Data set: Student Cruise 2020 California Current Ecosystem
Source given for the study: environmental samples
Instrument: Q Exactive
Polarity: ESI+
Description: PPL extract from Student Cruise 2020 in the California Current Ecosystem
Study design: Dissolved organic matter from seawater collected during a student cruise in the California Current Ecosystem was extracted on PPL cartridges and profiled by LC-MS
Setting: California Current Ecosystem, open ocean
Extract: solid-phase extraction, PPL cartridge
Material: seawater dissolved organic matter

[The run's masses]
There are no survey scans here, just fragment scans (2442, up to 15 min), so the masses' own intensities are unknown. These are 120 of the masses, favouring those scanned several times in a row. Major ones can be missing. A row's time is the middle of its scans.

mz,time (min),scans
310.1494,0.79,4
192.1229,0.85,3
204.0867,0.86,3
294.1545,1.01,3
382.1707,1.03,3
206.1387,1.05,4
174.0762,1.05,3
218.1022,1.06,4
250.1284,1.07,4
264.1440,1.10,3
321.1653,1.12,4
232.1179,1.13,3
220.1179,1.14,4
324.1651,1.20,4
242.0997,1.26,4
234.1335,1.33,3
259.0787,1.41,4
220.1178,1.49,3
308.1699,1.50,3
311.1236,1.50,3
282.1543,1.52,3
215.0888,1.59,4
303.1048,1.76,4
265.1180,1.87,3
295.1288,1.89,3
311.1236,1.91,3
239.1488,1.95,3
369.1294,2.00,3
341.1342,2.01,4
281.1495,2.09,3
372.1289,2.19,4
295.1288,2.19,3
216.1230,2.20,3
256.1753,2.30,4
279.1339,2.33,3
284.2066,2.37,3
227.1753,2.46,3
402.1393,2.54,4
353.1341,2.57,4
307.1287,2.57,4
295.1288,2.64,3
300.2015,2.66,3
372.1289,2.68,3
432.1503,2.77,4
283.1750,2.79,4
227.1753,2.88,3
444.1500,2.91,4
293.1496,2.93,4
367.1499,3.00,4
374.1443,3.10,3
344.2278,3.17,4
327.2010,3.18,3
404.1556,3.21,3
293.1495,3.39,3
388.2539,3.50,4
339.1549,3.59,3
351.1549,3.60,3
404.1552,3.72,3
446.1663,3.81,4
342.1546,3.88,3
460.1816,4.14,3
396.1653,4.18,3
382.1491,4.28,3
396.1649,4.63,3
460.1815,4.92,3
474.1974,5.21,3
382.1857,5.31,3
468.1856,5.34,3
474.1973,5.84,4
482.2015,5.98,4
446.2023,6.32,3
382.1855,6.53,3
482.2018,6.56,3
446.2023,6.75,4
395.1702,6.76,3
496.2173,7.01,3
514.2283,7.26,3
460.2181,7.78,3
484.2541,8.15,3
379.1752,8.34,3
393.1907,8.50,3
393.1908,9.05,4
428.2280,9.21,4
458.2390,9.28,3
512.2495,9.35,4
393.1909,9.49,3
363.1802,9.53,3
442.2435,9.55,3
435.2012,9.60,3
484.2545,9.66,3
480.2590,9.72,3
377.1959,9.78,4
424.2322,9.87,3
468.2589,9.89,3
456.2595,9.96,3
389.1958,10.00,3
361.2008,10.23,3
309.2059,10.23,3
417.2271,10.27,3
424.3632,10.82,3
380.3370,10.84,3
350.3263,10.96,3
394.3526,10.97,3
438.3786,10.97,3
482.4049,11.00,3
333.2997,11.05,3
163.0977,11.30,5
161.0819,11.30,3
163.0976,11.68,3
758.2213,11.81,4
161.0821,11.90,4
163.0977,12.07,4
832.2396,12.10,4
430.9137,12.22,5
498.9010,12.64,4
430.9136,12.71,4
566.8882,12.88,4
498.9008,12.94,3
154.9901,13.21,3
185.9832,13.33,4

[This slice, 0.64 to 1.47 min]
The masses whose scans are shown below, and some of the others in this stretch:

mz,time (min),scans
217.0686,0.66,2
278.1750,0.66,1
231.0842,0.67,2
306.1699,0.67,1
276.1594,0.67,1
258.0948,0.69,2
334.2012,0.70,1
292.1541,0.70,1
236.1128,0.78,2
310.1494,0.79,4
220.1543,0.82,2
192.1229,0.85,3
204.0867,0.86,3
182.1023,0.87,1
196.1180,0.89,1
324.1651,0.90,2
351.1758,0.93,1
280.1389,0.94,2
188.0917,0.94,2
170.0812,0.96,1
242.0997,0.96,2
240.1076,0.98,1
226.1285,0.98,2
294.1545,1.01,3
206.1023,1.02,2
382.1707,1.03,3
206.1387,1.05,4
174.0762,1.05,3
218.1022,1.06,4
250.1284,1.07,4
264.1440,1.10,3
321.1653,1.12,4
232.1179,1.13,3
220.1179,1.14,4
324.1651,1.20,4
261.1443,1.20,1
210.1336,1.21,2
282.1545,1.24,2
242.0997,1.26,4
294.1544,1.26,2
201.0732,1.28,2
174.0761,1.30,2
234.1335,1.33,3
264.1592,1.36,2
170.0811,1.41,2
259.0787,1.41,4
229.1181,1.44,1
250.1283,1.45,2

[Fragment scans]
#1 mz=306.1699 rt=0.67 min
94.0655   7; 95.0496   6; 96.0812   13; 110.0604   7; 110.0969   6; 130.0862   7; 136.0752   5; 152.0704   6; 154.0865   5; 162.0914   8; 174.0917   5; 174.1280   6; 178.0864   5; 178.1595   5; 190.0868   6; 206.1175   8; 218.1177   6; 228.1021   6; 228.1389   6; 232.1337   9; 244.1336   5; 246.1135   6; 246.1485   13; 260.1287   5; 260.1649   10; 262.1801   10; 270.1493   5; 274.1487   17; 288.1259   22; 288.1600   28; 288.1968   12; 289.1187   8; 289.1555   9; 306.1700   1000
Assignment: The ion is C17H24NO4+. (p = 0.99).
Fragment ions: 306.1700 C17H24NO4+ precursor; 288.1600 C17H22NO3+ (loss of H2O); 270.1493 C17H20NO2+ (loss of 2 H2O); 262.1801 C16H24NO2+ (loss of CO2); 260.1649 C16H22NO2+ (loss of CH2O2); 260.1287 C15H18NO3+ (loss of C2H6O); 246.1135 C14H16NO3+ (loss of C3H8O); 244.1336 C15H18NO2+ (loss of C2H6O2); 232.1337 C14H18NO2+ (loss of C3H6O2); 228.1389 C15H18NO+ (loss of C2H6O3); 228.1021 C14H14NO2+; 218.1177 C13H16NO2+ (loss of C4H8O2); 206.1175 C12H16NO2+ (loss of C5H8O2); 190.0868 C11H12NO2+ (loss of C6H12O2); 178.1595 C12H20N+ (loss of C5H4O4); 178.0864 C10H12NO2+ (loss of C7H12O2); 174.1280 C12H16N+ (loss of C5H8O4); 174.0917 C11H12NO+ (loss of C6H12O3); 162.0914 C10H12NO+ (loss of C7H12O3); 154.0865 C8H12NO2+ (loss of C9H12O2); 152.0704 C8H10NO2+ (loss of C9H14O2); 136.0752 C8H10NO+ (loss of C9H14O3); 130.0862 C6H12NO2+ (loss of C11H12O2); 110.0969 C7H12N+ (loss of C10H12O4); 110.0604 C6H8NO+ (loss of C11H16O3); 96.0812 C6H10N+; 95.0496 C6H7O+; 94.0655 C6H8N+

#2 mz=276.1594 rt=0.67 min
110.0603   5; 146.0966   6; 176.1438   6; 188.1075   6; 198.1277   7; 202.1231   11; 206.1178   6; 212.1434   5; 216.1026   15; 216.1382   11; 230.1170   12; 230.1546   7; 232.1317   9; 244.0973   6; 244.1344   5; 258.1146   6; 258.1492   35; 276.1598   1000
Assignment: The ion is C16H22NO3+. (p = 1.00).
Structure candidates for C16H21NO3 [M+H]+, most likely first: O=C1CC2=C(CCCN3CCC4=CCC(O)CC423)CO1: 6%; Annotine, CC12CC34C5CCCN3CC=CC4(O)C1CC5OC2=O: 6%; Annotinine, CC1CC23C4CCCN2CC2OC2C13C1CC4OC1=O: 6%; not listed: 82%
Fragment ions: 276.1598 C16H22NO3+ precursor; 258.1492 C16H20NO2+ (loss of H2O); 244.1344 C15H18NO2+ (loss of CH4O); 230.1546 C15H20NO+ (loss of CH2O2); 216.1382 C14H18NO+ (loss of C2H4O2); 216.1026 C13H14NO2+ (loss of C3H8O); 212.1434 C15H18N+ (loss of CH2O2 + H2O); 206.1178 C12H16NO2+ (loss of C4H6O); 202.1231 C13H16NO+ (loss of C3H6O2); 198.1277 C14H16N+ (loss of C2H6O3); 188.1075 C12H14NO+ (loss of C4H8O2); 176.1438 C12H18N+ (loss of C4H4O3); 146.0966 C10H12N+ (loss of C6H10O3); 110.0603 C6H8NO+ (loss of C10H14O2)

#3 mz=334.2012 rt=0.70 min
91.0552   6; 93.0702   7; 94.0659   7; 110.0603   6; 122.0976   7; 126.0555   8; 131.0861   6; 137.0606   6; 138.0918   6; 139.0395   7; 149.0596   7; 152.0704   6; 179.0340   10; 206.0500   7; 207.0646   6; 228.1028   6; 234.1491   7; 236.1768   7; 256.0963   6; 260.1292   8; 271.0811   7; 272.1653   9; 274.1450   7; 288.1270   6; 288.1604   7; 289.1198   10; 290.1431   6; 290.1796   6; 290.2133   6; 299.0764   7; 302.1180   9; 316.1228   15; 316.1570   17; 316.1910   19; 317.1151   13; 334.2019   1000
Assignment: The ion is C19H28NO4+. (p = 0.97).
Fragment ions: 334.2019 C19H28NO4+ precursor; 316.1910 C19H26NO3+ (loss of H2O); 288.1604 C17H22NO3+ (loss of C2H6O); 274.1450 C16H20NO3+ (loss of C3H8O); 272.1653 C17H22NO2+ (loss of C2H6O2); 260.1292 C15H18NO3+ (loss of C4H10O); 236.1768 C15H24O2+•; 234.1491 C14H20NO2+ (loss of C5H8O2); 179.0340 C9H7O4+ (loss of C10H21N); 152.0704 C8H10NO2+ (loss of C11H18O2); 149.0596 C9H9O2+ (loss of C10H19NO2); 139.0395 C7H7O3+ (loss of C12H21NO); 138.0918 C8H12NO+ (loss of C11H16O3); 137.0606 C8H9O2+ (loss of C11H19NO2); 131.0861 C10H11+; 126.0555 C6H8NO2+; 122.0976 C8H12N+; 110.0603 C6H8NO+; 94.0659 C6H8N+; 93.0702 C7H9+; 91.0552 C7H7+

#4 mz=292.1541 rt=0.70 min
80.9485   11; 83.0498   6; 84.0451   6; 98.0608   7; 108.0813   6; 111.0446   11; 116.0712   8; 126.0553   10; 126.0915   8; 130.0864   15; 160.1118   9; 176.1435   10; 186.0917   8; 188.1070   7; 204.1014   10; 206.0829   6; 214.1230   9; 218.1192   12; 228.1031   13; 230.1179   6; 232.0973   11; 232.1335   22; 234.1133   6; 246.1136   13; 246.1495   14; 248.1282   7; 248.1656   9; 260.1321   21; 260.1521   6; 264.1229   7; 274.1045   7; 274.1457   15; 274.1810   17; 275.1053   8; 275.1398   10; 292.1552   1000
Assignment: The ion is C16H22NO4+. (p = 0.99).
Fragment ions: 292.1552 C16H22NO4+ precursor; 264.1229 C14H18NO4+ (loss of C2H4); 248.1656 C15H22NO2+ (loss of CO2); 248.1282 C14H18NO3+ (loss of C2H4O); 246.1495 C15H20NO2+ (loss of CH2O2); 246.1136 C14H16NO3+ (loss of C2H6O); 234.1133 C13H16NO3+ (loss of C3H6O); 232.1335 C14H18NO2+ (loss of C2H4O2); 232.0973 C13H14NO3+ (loss of C3H8O); 230.1179 C14H16NO2+ (loss of C2H6O2); 228.1031 C14H14NO2+; 218.1192 C13H16NO2+ (loss of C3H6O2); 214.1230 C14H16NO+ (loss of C2H6O3); 188.1070 C12H14NO+ (loss of C4H8O3); 186.0917 C12H12NO+ (loss of C4H10O3); 176.1435 C12H18N+ (loss of C4H4O4); 160.1118 C11H14N+ (loss of C5H8O4); 130.0864 C6H12NO2+ (loss of C10H10O2); 126.0915 C7H12NO+ (loss of C9H10O3); 126.0553 C6H8NO2+ (loss of C10H14O2); 116.0712 C5H10NO2+ (loss of C11H12O2); 111.0446 C6H7O2+ (loss of C10H15NO2); 108.0813 C7H10N+ (loss of C9H12O4); 98.0608 C5H8NO+ (loss of C11H14O3); 84.0451 C4H6NO+; 83.0498 C5H7O+

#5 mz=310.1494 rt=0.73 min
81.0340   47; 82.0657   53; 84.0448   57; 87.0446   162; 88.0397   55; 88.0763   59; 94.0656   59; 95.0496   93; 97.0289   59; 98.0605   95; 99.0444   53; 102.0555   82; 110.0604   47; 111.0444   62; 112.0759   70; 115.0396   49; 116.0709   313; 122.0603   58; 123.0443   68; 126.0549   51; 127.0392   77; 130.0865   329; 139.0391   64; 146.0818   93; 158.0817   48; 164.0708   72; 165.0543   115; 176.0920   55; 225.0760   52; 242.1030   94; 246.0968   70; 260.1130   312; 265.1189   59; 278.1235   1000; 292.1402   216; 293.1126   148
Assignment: The ion is C12H24NO8+. (p = 0.99).
Fragment ions: 292.1402 C12H22NO7+ (loss of H2O); 278.1235 C11H20NO7+ (loss of CH4O); 260.1130 C11H18NO6+; 242.1030 C11H16NO5+; 225.0760 C11H13O5+; 176.0920 C7H14NO4+ (loss of C5H10O4); 165.0543 C9H9O3+; 164.0708 C9H10NO2+; 158.0817 C7H12NO3+ (loss of C5H12O5); 146.0818 C6H12NO3+ (loss of C6H12O5); 139.0391 C7H7O3+; 130.0865 C6H12NO2+ (loss of C6H12O6); 127.0392 C6H7O3+; 126.0549 C6H8NO2+; 123.0443 C7H7O2+; 122.0603 C7H8NO+; 116.0709 C5H10NO2+ (loss of C7H14O6); 115.0396 C5H7O3+ (loss of C7H17NO5); 112.0759 C6H10NO+ (loss of C6H14O7); 111.0444 C6H7O2+; 110.0604 C6H8NO+; 102.0555 C4H8NO2+; 99.0444 C5H7O2+; 98.0605 C5H8NO+; 97.0289 C5H5O2+; 95.0496 C6H7O+; 94.0656 C6H8N+; 88.0763 C4H10NO+; 88.0397 C3H6NO2+; 87.0446 C4H7O2+; 84.0448 C4H6NO+; 82.0657 C5H8N+; 81.0340 C5H5O+

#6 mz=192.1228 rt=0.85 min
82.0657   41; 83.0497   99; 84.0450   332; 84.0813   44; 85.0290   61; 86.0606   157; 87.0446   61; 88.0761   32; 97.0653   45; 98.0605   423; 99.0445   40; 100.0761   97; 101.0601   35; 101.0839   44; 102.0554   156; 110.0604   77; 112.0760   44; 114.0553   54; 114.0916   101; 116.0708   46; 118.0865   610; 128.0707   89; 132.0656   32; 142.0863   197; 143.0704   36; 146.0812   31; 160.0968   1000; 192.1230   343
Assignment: The ion is C8H18NO4+. (p = 1.00).
Fragment ions: 192.1230 C8H18NO4+ precursor; 160.0968 C7H14NO3+ (loss of CH4O); 142.0863 C7H12NO2+; 128.0707 C6H10NO2+; 118.0865 C5H12NO2+ (loss of C3H6O2); 116.0708 C5H10NO2+ (loss of C3H8O2); 114.0916 C6H12NO+ (loss of C2H6O3); 114.0553 C5H8NO2+; 112.0760 C6H10NO+; 110.0604 C6H8NO+; 102.0554 C4H8NO2+ (loss of C4H10O2); 100.0761 C5H10NO+ (loss of C3H8O3); 99.0445 C5H7O2+; 98.0605 C5H8NO+; 97.0653 C6H9O+; 87.0446 C4H7O2+ (loss of C4H11NO2); 86.0606 C4H8NO+ (loss of C4H10O3); 85.0290 C4H5O2+; 84.0813 C5H10N+ (loss of C3H8O4); 84.0450 C4H6NO+; 83.0497 C5H7O+; 82.0657 C5H8N+

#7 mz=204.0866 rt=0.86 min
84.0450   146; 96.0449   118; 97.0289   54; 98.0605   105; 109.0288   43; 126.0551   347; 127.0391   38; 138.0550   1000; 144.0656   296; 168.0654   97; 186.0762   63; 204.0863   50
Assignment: The ion is C8H14NO5+. Possibly formed in the source. (p = 1.00).
Fragment ions: 204.0863 C8H14NO5+ precursor; 186.0762 C8H12NO4+ (loss of H2O); 168.0654 C8H10NO3+ (loss of 2 H2O); 144.0656 C6H10NO3+ (loss of C2H4O2); 138.0550 C7H8NO2+; 126.0551 C6H8NO2+ (loss of C2H6O3); 109.0288 C6H5O2+; 98.0605 C5H8NO+ (loss of C3H6O4); 97.0289 C5H5O2+ (loss of C3H9NO3); 96.0449 C5H6NO+ (loss of C3H8O4); 84.0450 C4H6NO+ (loss of C4H8O4)

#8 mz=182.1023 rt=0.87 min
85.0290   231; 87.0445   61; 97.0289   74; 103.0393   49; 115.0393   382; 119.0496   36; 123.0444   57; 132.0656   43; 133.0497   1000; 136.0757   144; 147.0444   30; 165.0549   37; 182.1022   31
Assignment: Likely formula C6H12O5 ([M+NH4]+, ion C6H16NO5+). (p = 0.97).
Structure candidates for C6H12O5 [M+NH4]+, most likely first: Methyl alpha-arabinofuranoside, COC1OC(CO)C(O)C1O: 23%; COC1OCC(O)C(O)C1O: 21%; 2-(hydroxymethyl)-2-methoxyoxolane-3,4-diol, COC1(CO)OCC(O)C1O: 3%; 4-(hydroxymethyl)-2-methoxyoxolane-3,4-diol, COC1OCC(O)(CO)C1O (in silico): 3%; not listed: 50%
Fragment ions: 182.1022 C6H16NO5+ precursor; 133.0497 C5H9O4+; 115.0393 C5H7O3+; 103.0393 C4H7O3+; 97.0289 C5H5O2+; 87.0445 C4H7O2+; 85.0290 C4H5O2+

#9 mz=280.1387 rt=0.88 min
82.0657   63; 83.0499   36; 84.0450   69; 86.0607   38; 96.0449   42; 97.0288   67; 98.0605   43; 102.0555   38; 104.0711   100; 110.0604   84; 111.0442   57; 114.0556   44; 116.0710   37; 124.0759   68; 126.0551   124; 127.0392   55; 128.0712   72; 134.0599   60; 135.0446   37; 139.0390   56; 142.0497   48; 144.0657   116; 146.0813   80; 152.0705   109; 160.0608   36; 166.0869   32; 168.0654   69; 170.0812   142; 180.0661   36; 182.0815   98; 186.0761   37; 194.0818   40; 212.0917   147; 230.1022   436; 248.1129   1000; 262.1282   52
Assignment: Likely formula C11H21NO7 ([M+H]+, ion C11H22NO7+). (p = 0.98).
Fragment ions: 248.1129 C10H18NO6+ (loss of CH4O); 230.1022 C10H16NO5+; 212.0917 C10H14NO4+; 182.0815 C9H12NO3+; 170.0812 C8H12NO3+; 168.0654 C8H10NO3+; 152.0705 C8H10NO2+; 146.0813 C6H12NO3+ (loss of C5H10O4); 144.0657 C6H10NO3+ (loss of C5H12O4); 142.0497 C6H8NO3+; 139.0390 C7H7O3+; 134.0599 C8H8NO+; 128.0712 C6H10NO2+ (loss of C5H12O5); 127.0392 C6H7O3+; 126.0551 C6H8NO2+; 124.0759 C7H10NO+; 114.0556 C5H8NO2+ (loss of C6H14O5); 111.0442 C6H7O2+; 110.0604 C6H8NO+; 104.0711 C4H10NO2+ (loss of C7H12O5); 98.0605 C5H8NO+ (loss of C6H14O6); 97.0288 C5H5O2+; 96.0449 C5H6NO+; 84.0450 C4H6NO+ (loss of C7H16O6); 82.0657 C5H8N+ (loss of C6H14O7)

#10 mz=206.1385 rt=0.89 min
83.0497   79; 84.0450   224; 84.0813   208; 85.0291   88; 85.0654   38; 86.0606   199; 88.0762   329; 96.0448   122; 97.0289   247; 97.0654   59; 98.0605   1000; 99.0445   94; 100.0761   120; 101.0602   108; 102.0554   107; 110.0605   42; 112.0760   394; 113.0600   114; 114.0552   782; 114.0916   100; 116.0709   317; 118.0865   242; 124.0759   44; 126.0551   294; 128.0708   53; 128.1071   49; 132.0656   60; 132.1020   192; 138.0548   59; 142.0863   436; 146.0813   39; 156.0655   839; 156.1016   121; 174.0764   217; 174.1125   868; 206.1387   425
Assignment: The ion is C9H20NO4+. (p = 0.94).
Fragment ions: 206.1387 C9H20NO4+ precursor; 174.1125 C8H16NO3+ (loss of CH4O); 156.1016 C8H14NO2+; 142.0863 C7H12NO2+; 132.1020 C6H14NO2+ (loss of C3H6O2); 132.0656 C5H10NO3+ (loss of C4H10O); 128.1071 C7H14NO+ (loss of C2H6O3); 128.0708 C6H10NO2+; 126.0551 C6H8NO2+; 124.0759 C7H10NO+; 118.0865 C5H12NO2+ (loss of C4H8O2); 116.0709 C5H10NO2+ (loss of C4H10O2); 114.0916 C6H12NO+ (loss of C3H8O3); 113.0600 C6H9O2+; 112.0760 C6H10NO+; 110.0605 C6H8NO+; 102.0554 C4H8NO2+ (loss of C5H12O2); 101.0602 C5H9O2+ (loss of C4H11NO2); 100.0761 C5H10NO+ (loss of C4H10O3); 99.0445 C5H7O2+; 98.0605 C5H8NO+; 97.0654 C6H9O+; 97.0289 C5H5O2+; 96.0448 C5H6NO+; 88.0762 C4H10NO+ (loss of C5H10O3); 86.0606 C4H8NO+ (loss of C5H12O3); 85.0291 C4H5O2+; 84.0813 C5H10N+ (loss of C4H10O4); 84.0450 C4H6NO+; 83.0497 C5H7O+

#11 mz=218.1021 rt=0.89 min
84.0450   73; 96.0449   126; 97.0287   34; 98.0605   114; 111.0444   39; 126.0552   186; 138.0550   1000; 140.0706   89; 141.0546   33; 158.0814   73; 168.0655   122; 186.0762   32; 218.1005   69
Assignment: The ion is C9H16NO5+. Possibly formed in the source. (p = 1.00).
Fragment ions: 218.1005 C9H16NO5+ precursor; 168.0655 C8H10NO3+; 158.0814 C7H12NO3+ (loss of C2H4O2); 140.0706 C7H10NO2+ (loss of C2H6O3); 138.0550 C7H8NO2+; 126.0552 C6H8NO2+ (loss of C3H8O3); 98.0605 C5H8NO+ (loss of C4H8O4); 96.0449 C5H6NO+ (loss of C4H10O4); 84.0450 C4H6NO+ (loss of C5H10O4)

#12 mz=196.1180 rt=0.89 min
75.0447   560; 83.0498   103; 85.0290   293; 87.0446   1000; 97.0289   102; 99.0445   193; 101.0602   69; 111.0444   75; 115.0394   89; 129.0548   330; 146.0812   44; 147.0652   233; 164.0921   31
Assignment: The ion is C7H18NO5+. (p = 1.00).
Fragment ions: 147.0652 C6H11O4+; 129.0548 C6H9O3+; 115.0394 C5H7O3+; 111.0444 C6H7O2+; 101.0602 C5H9O2+; 99.0445 C5H7O2+; 97.0289 C5H5O2+; 87.0446 C4H7O2+; 85.0290 C4H5O2+; 83.0498 C5H7O+; 75.0447 C3H7O2+ (loss of C4H11NO3)

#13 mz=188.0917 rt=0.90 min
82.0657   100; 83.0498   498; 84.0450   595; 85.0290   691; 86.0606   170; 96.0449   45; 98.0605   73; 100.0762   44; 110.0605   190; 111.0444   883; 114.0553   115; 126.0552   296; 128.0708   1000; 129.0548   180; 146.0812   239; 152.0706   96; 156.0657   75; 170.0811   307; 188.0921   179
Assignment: The ion is C8H14NO4+. (p = 1.00). Likely class: Organooxygen compounds.
Fragment ions: 188.0921 C8H14NO4+ precursor; 170.0811 C8H12NO3+ (loss of H2O); 156.0657 C7H10NO3+ (loss of CH4O); 152.0706 C8H10NO2+ (loss of 2 H2O); 146.0812 C6H12NO3+ (loss of C2H2O); 129.0548 C6H9O3+ (loss of C2H5NO); 128.0708 C6H10NO2+ (loss of C2H4O2); 126.0552 C6H8NO2+ (loss of C2H6O2); 114.0553 C5H8NO2+ (loss of C3H6O2); 111.0444 C6H7O2+ (loss of C2H7NO2); 110.0605 C6H8NO+ (loss of C2H6O3); 100.0762 C5H10NO+ (loss of C3H4O3); 98.0605 C5H8NO+ (loss of C3H6O3); 96.0449 C5H6NO+ (loss of C3H8O3); 86.0606 C4H8NO+ (loss of C4H6O3); 85.0290 C4H5O2+ (loss of C4H9NO2); 84.0450 C4H6NO+ (loss of C4H8O3); 83.0498 C5H7O+ (loss of C3H7NO3); 82.0657 C5H8N+ (loss of C3H6O4)

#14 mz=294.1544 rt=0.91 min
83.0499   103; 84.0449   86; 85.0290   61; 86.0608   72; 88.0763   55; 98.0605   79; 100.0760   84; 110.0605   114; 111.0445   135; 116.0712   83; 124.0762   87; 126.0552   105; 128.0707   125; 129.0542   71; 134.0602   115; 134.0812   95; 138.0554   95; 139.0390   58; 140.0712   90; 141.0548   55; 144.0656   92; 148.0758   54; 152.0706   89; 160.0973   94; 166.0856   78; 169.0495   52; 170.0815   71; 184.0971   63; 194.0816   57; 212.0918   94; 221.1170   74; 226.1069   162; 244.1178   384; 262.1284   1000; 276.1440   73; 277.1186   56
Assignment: Likely formula C12H23NO7 ([M+H]+, ion C12H24NO7+). (p = 0.96). Likely class: Organooxygen compounds.
Fragment ions: 276.1440 C12H22NO6+ (loss of H2O); 262.1284 C11H20NO6+ (loss of CH4O); 244.1178 C11H18NO5+; 212.0918 C10H14NO4+; 194.0816 C10H12NO3+; 184.0971 C9H14NO3+; 160.0973 C7H14NO3+ (loss of C5H10O4); 152.0706 C8H10NO2+; 148.0758 C9H10NO+; 144.0656 C6H10NO3+ (loss of C6H14O4); 141.0548 C7H9O3+; 140.0712 C7H10NO2+; 139.0390 C7H7O3+; 138.0554 C7H8NO2+; 134.0812 C5H12NO3+ (loss of C7H12O4); 134.0602 C8H8NO+; 129.0542 C6H9O3+ (loss of C6H15NO4); 128.0707 C6H10NO2+ (loss of C6H14O5); 126.0552 C6H8NO2+; 124.0762 C7H10NO+; 116.0712 C5H10NO2+ (loss of C7H14O5); 111.0445 C6H7O2+; 110.0605 C6H8NO+; 100.0760 C5H10NO+ (loss of C7H14O6); 98.0605 C5H8NO+ (loss of C7H16O6); 88.0763 C4H10NO+; 86.0608 C4H8NO+; 85.0290 C4H5O2+; 84.0449 C4H6NO+; 83.0499 C5H7O+

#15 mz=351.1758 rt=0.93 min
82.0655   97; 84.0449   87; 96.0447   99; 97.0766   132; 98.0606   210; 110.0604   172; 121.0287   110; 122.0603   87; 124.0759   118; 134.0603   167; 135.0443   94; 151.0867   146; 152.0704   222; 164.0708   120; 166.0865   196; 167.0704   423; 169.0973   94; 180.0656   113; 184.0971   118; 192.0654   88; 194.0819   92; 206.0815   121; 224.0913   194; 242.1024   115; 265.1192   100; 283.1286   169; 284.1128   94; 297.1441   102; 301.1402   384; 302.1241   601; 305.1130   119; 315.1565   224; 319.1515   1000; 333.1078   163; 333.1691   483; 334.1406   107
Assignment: Likely formula C14H26N2O8 ([M+H]+, ion C14H27N2O8+). (p = 0.96).
Fragment ions: 319.1515 C13H23N2O7+ (loss of CH4O); 315.1565 C14H23N2O6+ (loss of 2 H2O); 302.1241 C13H20NO7+; 301.1402 C13H21N2O6+; 284.1128 C13H18NO6+; 265.1192 C13H17N2O4+; 242.1024 C11H16NO5+; 206.0815 C11H12NO3+; 192.0654 C10H10NO3+; 184.0971 C9H14NO3+ (loss of C5H13NO5); 180.0656 C9H10NO3+; 169.0973 C8H13N2O2+ (loss of C6H14O6); 167.0704 C9H11O3+; 166.0865 C9H12NO2+; 164.0708 C9H10NO2+; 152.0704 C8H10NO2+; 151.0867 C8H11N2O+; 135.0443 C8H7O2+; 134.0603 C8H8NO+; 124.0759 C7H10NO+; 122.0603 C7H8NO+; 121.0287 C7H5O2+; 110.0604 C6H8NO+; 98.0606 C5H8NO+; 97.0766 C5H9N2+; 96.0447 C5H6NO+; 84.0449 C4H6NO+; 82.0655 C5H8N+

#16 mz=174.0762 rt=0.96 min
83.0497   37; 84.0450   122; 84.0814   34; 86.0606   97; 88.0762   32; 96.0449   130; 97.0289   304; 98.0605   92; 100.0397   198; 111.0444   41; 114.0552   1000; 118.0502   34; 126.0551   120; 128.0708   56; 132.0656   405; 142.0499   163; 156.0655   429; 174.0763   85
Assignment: The ion is C7H12NO4+. (p = 1.00).
Fragment ions: 174.0763 C7H12NO4+ precursor; 156.0655 C7H10NO3+ (loss of H2O); 142.0499 C6H8NO3+ (loss of CH4O); 132.0656 C5H10NO3+ (loss of C2H2O); 128.0708 C6H10NO2+ (loss of CH2O2); 126.0551 C6H8NO2+ (loss of CH4O2); 114.0552 C5H8NO2+ (loss of C2H4O2); 111.0444 C6H7O2+ (loss of CH5NO2); 100.0397 C4H6NO2+ (loss of C3H6O2); 98.0605 C5H8NO+ (loss of C2H4O3); 97.0289 C5H5O2+ (loss of C2H7NO2); 96.0449 C5H6NO+ (loss of C2H6O3); 86.0606 C4H8NO+ (loss of C3H4O3); 84.0450 C4H6NO+ (loss of C3H6O3)

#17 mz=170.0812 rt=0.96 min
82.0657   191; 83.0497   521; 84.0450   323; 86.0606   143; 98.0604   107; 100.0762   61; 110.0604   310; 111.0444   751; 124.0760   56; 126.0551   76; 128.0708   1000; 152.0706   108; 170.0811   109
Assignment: The ion is C8H12NO3+. Possibly formed in the source. (p = 1.00).
Fragment ions: 170.0811 C8H12NO3+ precursor; 152.0706 C8H10NO2+ (loss of H2O); 128.0708 C6H10NO2+ (loss of C2H2O); 126.0551 C6H8NO2+ (loss of C2H4O); 124.0760 C7H10NO+ (loss of CH2O2); 111.0444 C6H7O2+ (loss of C2H5NO); 110.0604 C6H8NO+ (loss of C2H4O2); 100.0762 C5H10NO+ (loss of C3H2O2); 98.0604 C5H8NO+ (loss of C3H4O2); 86.0606 C4H8NO+ (loss of C4H4O2); 84.0450 C4H6NO+ (loss of C4H6O2); 83.0497 C5H7O+ (loss of C3H5NO2); 82.0657 C5H8N+ (loss of C3H4O3)

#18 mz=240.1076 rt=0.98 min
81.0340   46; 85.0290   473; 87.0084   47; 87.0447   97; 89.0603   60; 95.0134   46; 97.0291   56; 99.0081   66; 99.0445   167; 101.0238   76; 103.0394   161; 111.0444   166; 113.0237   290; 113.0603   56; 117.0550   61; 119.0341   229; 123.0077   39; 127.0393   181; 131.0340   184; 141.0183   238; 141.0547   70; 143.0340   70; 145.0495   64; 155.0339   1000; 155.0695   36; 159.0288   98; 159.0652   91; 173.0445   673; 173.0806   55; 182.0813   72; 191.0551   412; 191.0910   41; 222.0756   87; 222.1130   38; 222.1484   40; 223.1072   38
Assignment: Likely formula C8H14O7 ([M+NH4]+, ion C8H18NO7+). (p = 0.99).
Fragment ions: 191.0551 C7H11O6+; 173.0445 C7H9O5+; 159.0652 C7H11O4+; 159.0288 C6H7O5+; 155.0339 C7H7O4+; 145.0495 C6H9O4+; 143.0340 C6H7O4+; 141.0547 C7H9O3+; 141.0183 C6H5O4+; 131.0340 C5H7O4+; 127.0393 C6H7O3+; 119.0341 C4H7O4+ (loss of C4H11NO3); 117.0550 C5H9O3+ (loss of C3H9NO4); 113.0603 C6H9O2+; 113.0237 C5H5O3+; 111.0444 C6H7O2+; 103.0394 C4H7O3+ (loss of C4H11NO4); 101.0238 C4H5O3+; 99.0445 C5H7O2+; 99.0081 C4H3O3+; 97.0291 C5H5O2+; 95.0134 C5H3O2+; 89.0603 C4H9O2+ (loss of C4H9NO5); 87.0447 C4H7O2+ (loss of C4H11NO5); 87.0084 C3H3O3+; 85.0290 C4H5O2+; 81.0340 C5H5O+

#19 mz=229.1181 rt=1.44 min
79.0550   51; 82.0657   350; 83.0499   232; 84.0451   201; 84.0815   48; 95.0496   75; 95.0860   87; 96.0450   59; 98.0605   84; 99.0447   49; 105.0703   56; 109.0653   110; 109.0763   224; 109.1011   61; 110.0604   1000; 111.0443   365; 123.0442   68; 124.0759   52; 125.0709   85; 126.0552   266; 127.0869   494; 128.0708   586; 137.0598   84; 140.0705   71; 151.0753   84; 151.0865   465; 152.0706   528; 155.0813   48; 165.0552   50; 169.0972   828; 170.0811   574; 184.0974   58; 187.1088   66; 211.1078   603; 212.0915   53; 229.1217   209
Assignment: The ion is C10H17N2O4+. (p = 1.00).
Structure candidates for C10H18N2O5 [M+H-H2O]+, most likely first: CC(=O)NC1C(O)OC(C)C(O)C1NC(C)=O: 5%; 2,4-diacetamido-2,4,6-trideoxy-altrose, CC(=O)NC1C(C)OC(O)C(NC(C)=O)C1O: 5%; not listed: 90%
Fragment ions: 229.1217 C10H17N2O4+ precursor; 212.0915 C10H14NO4+ (loss of NH3); 211.1078 C10H15N2O3+ (loss of H2O); 187.1088 C8H15N2O3+ (loss of C2H2O); 184.0974 C9H14NO3+ (loss of CH3NO); 170.0811 C8H12NO3+ (loss of C2H5NO); 169.0972 C8H13N2O2+ (loss of C2H4O2); 165.0552 C9H9O3+; 155.0813 C7H11N2O2+ (loss of C3H6O2); 152.0706 C8H10NO2+ (loss of C2H7NO2); 151.0865 C8H11N2O+ (loss of C2H6O3); 151.0753 C9H11O2+ (loss of CH6N2O2); 140.0705 C7H10NO2+ (loss of C3H7NO2); 137.0598 C8H9O2+ (loss of C2H8N2O2); 128.0708 C6H10NO2+ (loss of C4H7NO2); 127.0869 C6H11N2O+ (loss of C4H6O3); 126.0552 C6H8NO2+ (loss of C4H9NO2); 125.0709 C6H9N2O+ (loss of C4H8O3); 124.0759 C7H10NO+ (loss of C3H7NO3); 123.0442 C7H7O2+ (loss of C3H10N2O2); 111.0443 C6H7O2+ (loss of C4H10N2O2); 110.0604 C6H8NO+ (loss of C4H9NO3); 109.1011 C8H13+ (loss of C2H4N2O4); 109.0763 C6H9N2+ (loss of C4H8O4); 109.0653 C7H9O+ (loss of C3H8N2O3); 105.0703 C8H9+ (loss of C2H8N2O4); 99.0447 C5H7O2+ (loss of C5H10N2O2); 98.0605 C5H8NO+ (loss of C5H9NO3); 96.0450 C5H6NO+ (loss of C5H11NO3); 95.0860 C7H11+ (loss of C3H6N2O4); 95.0496 C6H7O+ (loss of C4H10N2O3); 84.0815 C5H10N+ (loss of C5H7NO4); 84.0451 C4H6NO+ (loss of C6H11NO3); 83.0499 C5H7O+ (loss of C5H10N2O3); 82.0657 C5H8N+ (loss of C5H9NO4); 79.0550 C6H7+ (loss of C4H10N2O4)

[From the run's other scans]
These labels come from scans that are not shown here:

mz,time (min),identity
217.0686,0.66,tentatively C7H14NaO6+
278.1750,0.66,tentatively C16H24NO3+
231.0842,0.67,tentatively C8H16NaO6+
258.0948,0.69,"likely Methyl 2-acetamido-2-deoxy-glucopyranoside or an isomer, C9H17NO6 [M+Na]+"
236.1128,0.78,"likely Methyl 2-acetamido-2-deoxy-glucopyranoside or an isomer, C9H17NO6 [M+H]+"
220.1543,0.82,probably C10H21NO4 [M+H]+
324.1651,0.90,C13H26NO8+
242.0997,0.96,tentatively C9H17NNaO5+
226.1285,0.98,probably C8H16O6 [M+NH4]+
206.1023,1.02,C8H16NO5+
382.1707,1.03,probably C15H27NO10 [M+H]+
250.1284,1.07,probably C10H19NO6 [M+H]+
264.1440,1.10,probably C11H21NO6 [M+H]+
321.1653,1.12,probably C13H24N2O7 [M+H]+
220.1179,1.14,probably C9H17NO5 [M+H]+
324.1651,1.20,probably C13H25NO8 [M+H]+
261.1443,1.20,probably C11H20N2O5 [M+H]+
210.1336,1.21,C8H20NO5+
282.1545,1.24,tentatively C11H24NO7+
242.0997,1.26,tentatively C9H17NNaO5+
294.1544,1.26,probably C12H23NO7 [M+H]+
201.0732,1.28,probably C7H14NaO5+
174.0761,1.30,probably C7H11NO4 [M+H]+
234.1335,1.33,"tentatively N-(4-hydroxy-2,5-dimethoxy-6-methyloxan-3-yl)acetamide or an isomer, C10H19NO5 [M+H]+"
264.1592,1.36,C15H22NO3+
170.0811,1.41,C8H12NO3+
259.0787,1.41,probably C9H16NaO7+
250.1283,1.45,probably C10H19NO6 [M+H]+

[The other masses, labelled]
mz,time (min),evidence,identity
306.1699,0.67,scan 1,C17H24NO4+
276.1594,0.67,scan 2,C16H22NO3+
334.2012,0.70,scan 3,C19H28NO4+
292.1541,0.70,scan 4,C16H22NO4+
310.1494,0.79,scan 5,C12H24NO8+
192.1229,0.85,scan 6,C8H18NO4+
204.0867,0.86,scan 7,C8H14NO5+
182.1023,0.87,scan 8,probably C6H12O5 [M+NH4]+
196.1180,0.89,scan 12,C7H18NO5+
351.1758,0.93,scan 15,probably C14H26N2O8 [M+H]+
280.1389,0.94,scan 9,probably C11H21NO7 [M+H]+
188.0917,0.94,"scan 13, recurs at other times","C8H14NO4+ (perhaps background, or a peak's tail)"
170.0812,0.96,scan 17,C8H12NO3+
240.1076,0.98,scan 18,probably C8H14O7 [M+NH4]+
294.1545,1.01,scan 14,probably C12H23NO7 [M+H]+
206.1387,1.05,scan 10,C9H20NO4+
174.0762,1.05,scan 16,C7H12NO4+
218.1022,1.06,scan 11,C9H16NO5+
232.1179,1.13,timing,probably [M+H-H2O]+ of the molecule that gives 250.1284 (C10H19NO6)
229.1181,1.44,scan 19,C10H17N2O4+

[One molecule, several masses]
- At 1.07 min, 2 masses probably come from one molecule, C10H19NO6: 250.1284 [M+H]+ and 232.1179 [M+H-H2O]+.